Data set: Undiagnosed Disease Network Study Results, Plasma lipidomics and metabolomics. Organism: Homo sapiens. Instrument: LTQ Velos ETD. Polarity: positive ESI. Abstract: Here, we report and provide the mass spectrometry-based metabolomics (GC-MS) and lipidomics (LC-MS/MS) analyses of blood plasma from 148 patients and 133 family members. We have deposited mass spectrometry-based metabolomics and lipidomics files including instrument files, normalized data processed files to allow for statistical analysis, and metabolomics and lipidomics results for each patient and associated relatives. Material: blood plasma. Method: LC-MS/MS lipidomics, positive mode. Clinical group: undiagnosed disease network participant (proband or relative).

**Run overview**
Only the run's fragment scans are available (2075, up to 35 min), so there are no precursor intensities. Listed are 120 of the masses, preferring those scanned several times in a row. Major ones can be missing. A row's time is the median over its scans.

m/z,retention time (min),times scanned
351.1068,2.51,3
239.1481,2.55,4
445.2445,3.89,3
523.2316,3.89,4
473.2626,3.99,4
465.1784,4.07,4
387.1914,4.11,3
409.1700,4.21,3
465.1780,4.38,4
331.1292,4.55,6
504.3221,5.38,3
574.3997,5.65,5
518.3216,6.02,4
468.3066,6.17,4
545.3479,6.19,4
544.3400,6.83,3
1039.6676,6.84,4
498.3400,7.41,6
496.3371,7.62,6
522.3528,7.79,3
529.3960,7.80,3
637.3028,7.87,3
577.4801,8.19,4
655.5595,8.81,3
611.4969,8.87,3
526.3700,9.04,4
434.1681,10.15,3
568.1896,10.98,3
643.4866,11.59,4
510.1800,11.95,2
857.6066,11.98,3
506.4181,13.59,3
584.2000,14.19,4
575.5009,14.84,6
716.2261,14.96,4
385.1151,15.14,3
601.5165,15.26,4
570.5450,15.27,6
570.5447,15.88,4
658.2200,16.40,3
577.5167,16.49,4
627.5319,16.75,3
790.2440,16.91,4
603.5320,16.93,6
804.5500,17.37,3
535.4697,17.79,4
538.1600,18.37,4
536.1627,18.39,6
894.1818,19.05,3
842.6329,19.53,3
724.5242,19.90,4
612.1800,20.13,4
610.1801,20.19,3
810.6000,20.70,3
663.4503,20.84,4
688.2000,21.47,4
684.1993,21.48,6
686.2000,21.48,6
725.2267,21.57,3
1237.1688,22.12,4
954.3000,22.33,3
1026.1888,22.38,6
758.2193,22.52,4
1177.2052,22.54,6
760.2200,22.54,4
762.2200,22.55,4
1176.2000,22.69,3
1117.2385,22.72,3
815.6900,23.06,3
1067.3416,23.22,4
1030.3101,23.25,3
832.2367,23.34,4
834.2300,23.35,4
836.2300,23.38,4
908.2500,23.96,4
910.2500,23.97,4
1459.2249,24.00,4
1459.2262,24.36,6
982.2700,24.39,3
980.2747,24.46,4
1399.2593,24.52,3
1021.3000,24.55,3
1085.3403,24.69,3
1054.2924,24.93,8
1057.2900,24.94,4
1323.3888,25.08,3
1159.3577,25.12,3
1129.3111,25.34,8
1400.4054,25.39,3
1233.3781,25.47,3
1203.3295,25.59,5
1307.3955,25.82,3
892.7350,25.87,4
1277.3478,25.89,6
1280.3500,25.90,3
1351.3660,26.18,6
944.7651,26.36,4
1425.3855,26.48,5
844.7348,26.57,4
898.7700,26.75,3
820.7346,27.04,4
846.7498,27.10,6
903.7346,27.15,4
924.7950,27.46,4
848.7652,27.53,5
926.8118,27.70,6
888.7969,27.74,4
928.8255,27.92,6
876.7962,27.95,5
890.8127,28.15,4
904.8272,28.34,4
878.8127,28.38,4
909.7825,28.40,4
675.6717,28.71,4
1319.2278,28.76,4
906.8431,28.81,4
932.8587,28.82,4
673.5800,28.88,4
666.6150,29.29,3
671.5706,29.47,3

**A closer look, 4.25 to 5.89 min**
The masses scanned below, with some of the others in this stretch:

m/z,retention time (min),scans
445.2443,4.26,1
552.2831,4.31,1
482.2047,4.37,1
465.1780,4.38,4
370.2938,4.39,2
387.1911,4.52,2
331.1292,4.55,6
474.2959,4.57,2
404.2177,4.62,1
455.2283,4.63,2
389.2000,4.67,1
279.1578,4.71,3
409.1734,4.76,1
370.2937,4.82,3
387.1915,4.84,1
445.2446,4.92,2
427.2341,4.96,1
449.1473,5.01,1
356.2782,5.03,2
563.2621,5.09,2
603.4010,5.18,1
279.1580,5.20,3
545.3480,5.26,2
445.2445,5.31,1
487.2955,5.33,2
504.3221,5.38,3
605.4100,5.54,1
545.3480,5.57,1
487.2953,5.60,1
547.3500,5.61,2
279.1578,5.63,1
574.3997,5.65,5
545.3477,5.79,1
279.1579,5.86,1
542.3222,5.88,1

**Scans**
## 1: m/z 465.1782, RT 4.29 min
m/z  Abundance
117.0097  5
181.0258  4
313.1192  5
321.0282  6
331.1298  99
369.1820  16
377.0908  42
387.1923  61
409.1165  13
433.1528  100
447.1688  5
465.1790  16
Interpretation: Neutral losses: CH4O to 433.1528, C4H8 to 409.1165. Tentative formulas, best first: C20H35O8P2+, score 0.56. The first would be C20H34O8P2 as [M+H]+. If C20H35O8P2+: peaks explained: 447.1688 C20H33O7P2+, 433.1528 C19H31O7P2+, 409.1165 C16H27O8P2+, 377.0908 C15H23O7P2+, 369.1820 C19H30O5P+, 321.0282 C11H15O7P2+, 313.1192 C15H22O5P+, 181.0258 C5H10O5P+. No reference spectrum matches.

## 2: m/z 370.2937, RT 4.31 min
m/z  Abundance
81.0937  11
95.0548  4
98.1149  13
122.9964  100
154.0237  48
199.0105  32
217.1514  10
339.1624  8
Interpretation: Best ion formula, uncertain: C21H40NO4+. This scan alone may not settle the call.

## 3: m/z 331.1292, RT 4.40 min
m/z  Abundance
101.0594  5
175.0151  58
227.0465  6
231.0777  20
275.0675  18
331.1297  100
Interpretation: Best ion formula, uncertain: C15H24O6P+. (p = 0.50).
Structure candidates for C15H23O6P [M+H]+, most likely first:
- CCCCOP(=O)(OCC1(CO)COC1)Oc1ccccc1 (in silico) 0.15
- not listed 0.85
Annotated peaks:
- 331.1297 = C15H24O6P+ (precursor)
- 275.0675 = C11H16O6P+ loss of C4H8
- 231.0777 = C10H16O4P+ loss of C5H8O2
- 227.0465 = C10H12O4P+ loss of C5H12O2
- 175.0151 = C6H8O4P+ loss of C9H16O2
- 101.0594 = C5H9O2+

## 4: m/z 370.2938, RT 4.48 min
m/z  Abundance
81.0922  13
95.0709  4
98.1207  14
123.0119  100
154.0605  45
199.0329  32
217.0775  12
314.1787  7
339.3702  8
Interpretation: Best ion formula, uncertain: C21H40NO4+. This scan alone may not settle the call. Much of the strong signal is not assigned to this ion.

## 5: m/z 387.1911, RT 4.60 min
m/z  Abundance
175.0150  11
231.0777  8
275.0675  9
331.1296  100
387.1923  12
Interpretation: Neutral losses: C4H8 to 331.1296. Tentative formulas, best first: C19H32O6P+, score 0.56; C24H28NaO3+, score 0.09. The first would be C19H31O6P as [M+H]+. If C19H32O6P+: fragments: 331.1296 C15H24O6P+, 275.0675 C11H16O6P+, 231.0777 C10H16O4P+, 175.0150 C6H8O4P+. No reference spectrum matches.

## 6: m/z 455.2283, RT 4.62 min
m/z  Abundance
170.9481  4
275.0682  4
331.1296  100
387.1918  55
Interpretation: Best ion formula, uncertain: C25H27N8O+. This scan alone may not settle the call. (p = 0.69).
Annotated peaks:
- 387.1918 = C22H23N6O+ loss of C3H4N2
- 331.1296 = C18H15N6O+ loss of C7H12N2

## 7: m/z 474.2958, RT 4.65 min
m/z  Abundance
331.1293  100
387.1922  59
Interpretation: Tentative formulas, best first: C24H45NO6P+, score 0.46. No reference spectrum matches.

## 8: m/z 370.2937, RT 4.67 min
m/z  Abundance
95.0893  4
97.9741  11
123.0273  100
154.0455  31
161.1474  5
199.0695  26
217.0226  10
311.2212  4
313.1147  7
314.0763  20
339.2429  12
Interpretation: Best ion formula, uncertain: C21H40NO4+. This scan alone may not settle the call. Much of the strong signal is not assigned to this ion.

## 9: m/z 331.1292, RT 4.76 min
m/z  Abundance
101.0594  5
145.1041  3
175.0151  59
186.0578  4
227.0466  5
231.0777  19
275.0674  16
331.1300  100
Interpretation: Best ion formula, uncertain: C15H24O6P+. (p = 0.50).
Structure candidates for C15H23O6P [M+H]+, most likely first:
- CCCCOP(=O)(OCC1(CO)COC1)Oc1ccccc1 (in silico) 0.15
- not listed 0.85
Annotated peaks:
- 331.1300 = C15H24O6P+ (precursor)
- 275.0674 = C11H16O6P+ loss of C4H8
- 231.0777 = C10H16O4P+ loss of C5H8O2
- 227.0466 = C10H12O4P+ loss of C5H12O2
- 175.0151 = C6H8O4P+ loss of C9H16O2
- 101.0594 = C5H9O2+

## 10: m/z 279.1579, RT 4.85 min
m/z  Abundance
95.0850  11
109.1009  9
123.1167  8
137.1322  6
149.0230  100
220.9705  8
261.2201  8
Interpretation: Likely formula C16H22O4 ([M+H]+, ion C16H23O4+). (p = 0.95). Class: Benzene and substituted derivatives.
Annotated peaks:
- 149.0230 = C8H5O3+ loss of C8H18O
- 137.1322 = C10H17+ loss of C6H6O4
- 123.1167 = C9H15+ loss of C7H8O4
- 109.1009 = C8H13+ loss of C8H10O4
- 95.0850 = C7H11+ loss of C9H12O4

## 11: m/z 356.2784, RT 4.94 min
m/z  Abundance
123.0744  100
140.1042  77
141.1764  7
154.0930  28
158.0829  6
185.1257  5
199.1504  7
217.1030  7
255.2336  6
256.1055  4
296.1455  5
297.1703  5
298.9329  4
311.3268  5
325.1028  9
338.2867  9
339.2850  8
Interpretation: Best ion formula, uncertain: C20H38NO4+. This scan alone may not settle the call. Much of the strong signal is not assigned to this ion.

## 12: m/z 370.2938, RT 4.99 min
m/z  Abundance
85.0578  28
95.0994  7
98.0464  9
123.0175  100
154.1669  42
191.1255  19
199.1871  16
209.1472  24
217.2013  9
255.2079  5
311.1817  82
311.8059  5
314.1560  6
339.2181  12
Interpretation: Best ion formula, uncertain: C21H40NO4+. This scan alone may not settle the call. Much of the strong signal is not assigned to this ion.

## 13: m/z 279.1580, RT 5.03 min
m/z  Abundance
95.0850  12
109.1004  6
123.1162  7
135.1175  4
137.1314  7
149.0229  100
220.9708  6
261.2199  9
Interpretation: Likely formula C16H22O4 ([M+H]+, ion C16H23O4+). (p = 0.96). Class: Benzene and substituted derivatives.
Annotated peaks:
- 149.0229 = C8H5O3+ loss of C8H18O
- 137.1314 = C10H17+ loss of C6H6O4
- 123.1162 = C9H15+ loss of C7H8O4
- 109.1004 = C8H13+ loss of C8H10O4
- 95.0850 = C7H11+ loss of C9H12O4

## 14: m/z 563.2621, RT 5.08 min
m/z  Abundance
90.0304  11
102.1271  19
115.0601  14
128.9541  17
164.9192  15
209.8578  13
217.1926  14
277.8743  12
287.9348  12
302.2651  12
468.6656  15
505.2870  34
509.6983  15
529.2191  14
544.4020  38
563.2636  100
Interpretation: Best ion formula, uncertain: C34H35N4O4+. This scan alone may not settle the call.

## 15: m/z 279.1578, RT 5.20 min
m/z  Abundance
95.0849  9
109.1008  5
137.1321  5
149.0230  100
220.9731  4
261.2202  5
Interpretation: Likely formula C16H22O4 ([M+H]+, ion C16H23O4+). (p = 0.89). Class: Benzene and substituted derivatives. This scan alone may not settle the call.
Annotated peaks:
- 149.0230 = C8H5O3+ loss of C8H18O
- 137.1321 = C10H17+ loss of C6H6O4
- 109.1008 = C8H13+ loss of C8H10O4
- 95.0849 = C7H11+ loss of C9H12O4

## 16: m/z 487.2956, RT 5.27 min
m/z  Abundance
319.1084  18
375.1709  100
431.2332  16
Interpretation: Tentatively CC(C)(C)c1cc2c(c(C(C)(C)C)c1)OP(=O)(O)Oc1c(cc(C(C)(C)C)cc1C(C)(C)C)C2 (C29H43O4P, [M+H]+). (p = 0.54). Class: Organic phosphoric acids and derivatives.
Structure candidates for C29H43O4P [M+H]+, most likely first:
- CC(C)(C)c1cc2c(c(C(C)(C)C)c1)OP(=O)(O)Oc1c(cc(C(C)(C)C)cc1C(C)(C)C)C2 0.54
- CC(C)(C)c1ccc2c(C(C)(C)C)c1Cc1c(C(C)(C)C)ccc(c1C(C)(C)C)OP(=O)(O)O2 0.04
- COP1(=O)Oc2c(cc(C(C)(C)C)cc2C(C)(C)C)-c2cc(C(C)(C)C)cc(C(C)(C)C)c2O1 0.04
- CC(C)(C)c1cc2c(c(C(C)(C)C)c1)Cc1c(cc(C(C)(C)C)cc1C(C)(C)C)OP(=O)(O)O2 0.04
- not listed 0.34
Annotated peaks:
- 431.2332 = C25H36O4P+ loss of C4H8
- 375.1709 = C21H28O4P+ loss of C8H16
- 319.1084 = C17H20O4P+ loss of C12H24

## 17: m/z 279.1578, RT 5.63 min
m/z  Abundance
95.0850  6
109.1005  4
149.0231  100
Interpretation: [M+H]+ of C16H22O4. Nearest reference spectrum Dibutyl phthalate, CCCCOC(=O)c1ccccc1C(=O)OCCCC; the fit is partial, so an isomer is as likely. (Benzenoids / Benzene and substituted derivatives).
Annotated peaks:
- 149.0231 = C8H5O3+ loss of C8H18O
- 109.1005 = C8H13+ loss of C8H10O4
- 95.0850 = C7H11+ loss of C9H12O4

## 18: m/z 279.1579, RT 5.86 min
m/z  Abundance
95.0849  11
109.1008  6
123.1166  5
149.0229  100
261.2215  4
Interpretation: [M+H]+ of C16H22O4. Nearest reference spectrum Dibutyl phthalate, O=C(OCCCC)c1ccccc1C(=O)OCCCC; the fit is partial, so an isomer is as likely. Compound class: Benzenoids / Benzene and substituted derivatives.
Annotated peaks:
- 149.0229 = C8H5O3+ loss of C8H18O
- 123.1166 = C9H15+ loss of C7H8O4
- 109.1008 = C8H13+ loss of C8H10O4
- 95.0849 = C7H11+ loss of C9H12O4

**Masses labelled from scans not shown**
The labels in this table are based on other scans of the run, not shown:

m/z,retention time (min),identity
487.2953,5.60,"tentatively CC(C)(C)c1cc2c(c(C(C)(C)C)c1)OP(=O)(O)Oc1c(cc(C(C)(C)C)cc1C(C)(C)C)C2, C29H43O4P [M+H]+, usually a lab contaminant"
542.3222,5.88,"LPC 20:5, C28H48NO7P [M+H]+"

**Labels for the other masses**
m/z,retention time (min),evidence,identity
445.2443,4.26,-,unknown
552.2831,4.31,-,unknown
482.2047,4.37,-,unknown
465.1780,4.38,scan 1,unknown
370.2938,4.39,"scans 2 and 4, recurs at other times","tentatively C21H40NO4+ (perhaps background, or a peak's tail)"
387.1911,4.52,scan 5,unknown
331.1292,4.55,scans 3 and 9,tentatively C15H24O6P+
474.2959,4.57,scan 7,unknown
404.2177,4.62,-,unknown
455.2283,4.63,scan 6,tentatively C25H27N8O+
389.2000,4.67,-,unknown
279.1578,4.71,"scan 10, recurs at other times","probably C16H22O4 [M+H]+ (perhaps background, or a peak's tail)"
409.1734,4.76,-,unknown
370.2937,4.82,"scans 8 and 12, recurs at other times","tentatively C21H40NO4+ (the spectrum may be mixed) (perhaps background, or a peak's tail)"
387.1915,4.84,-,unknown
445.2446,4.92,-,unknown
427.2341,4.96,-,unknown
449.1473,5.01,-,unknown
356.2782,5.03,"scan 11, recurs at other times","tentatively C20H38NO4+ (the spectrum may be mixed) (perhaps background, or a peak's tail)"
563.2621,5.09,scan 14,tentatively C34H35N4O4+
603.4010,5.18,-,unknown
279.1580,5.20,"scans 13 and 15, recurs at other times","probably C16H22O4 [M+H]+ (perhaps background, or a peak's tail)"
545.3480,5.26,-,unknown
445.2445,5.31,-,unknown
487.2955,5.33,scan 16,"tentatively CC(C)(C)c1cc2c(c(C(C)(C)C)c1)OP(=O)(O)Oc1c(cc(C(C)(C)C)cc1C(C)(C)C)C2, C29H43O4P [M+H]+, usually a lab contaminant"
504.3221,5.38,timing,"probably [M+NH4]+ of the molecule that gives 487.2955 (C29H43O4P), usually a lab contaminant"
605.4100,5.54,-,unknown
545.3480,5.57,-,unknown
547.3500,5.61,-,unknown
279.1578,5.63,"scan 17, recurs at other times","tentatively Dibutyl phthalate or an isomer, C16H22O4 [M+H]+, usually a lab contaminant (perhaps background, or a peak's tail)"
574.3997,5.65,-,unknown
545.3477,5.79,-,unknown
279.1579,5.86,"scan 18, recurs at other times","tentatively Dibutyl phthalate or an isomer, C16H22O4 [M+H]+, usually a lab contaminant (perhaps background, or a peak's tail)"

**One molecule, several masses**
- At 5.33 min, 2 masses probably come from one molecule, tentatively CC(C)(C)c1cc2c(c(C(C)(C)C)c1)OP(=O)(O)Oc1c(cc(C(C)(C)C)cc1C(C)(C)C)C2 (C29H43O4P), usually a lab contaminant: 487.2955 [M+H]+ and 504.3221 [M+NH4]+.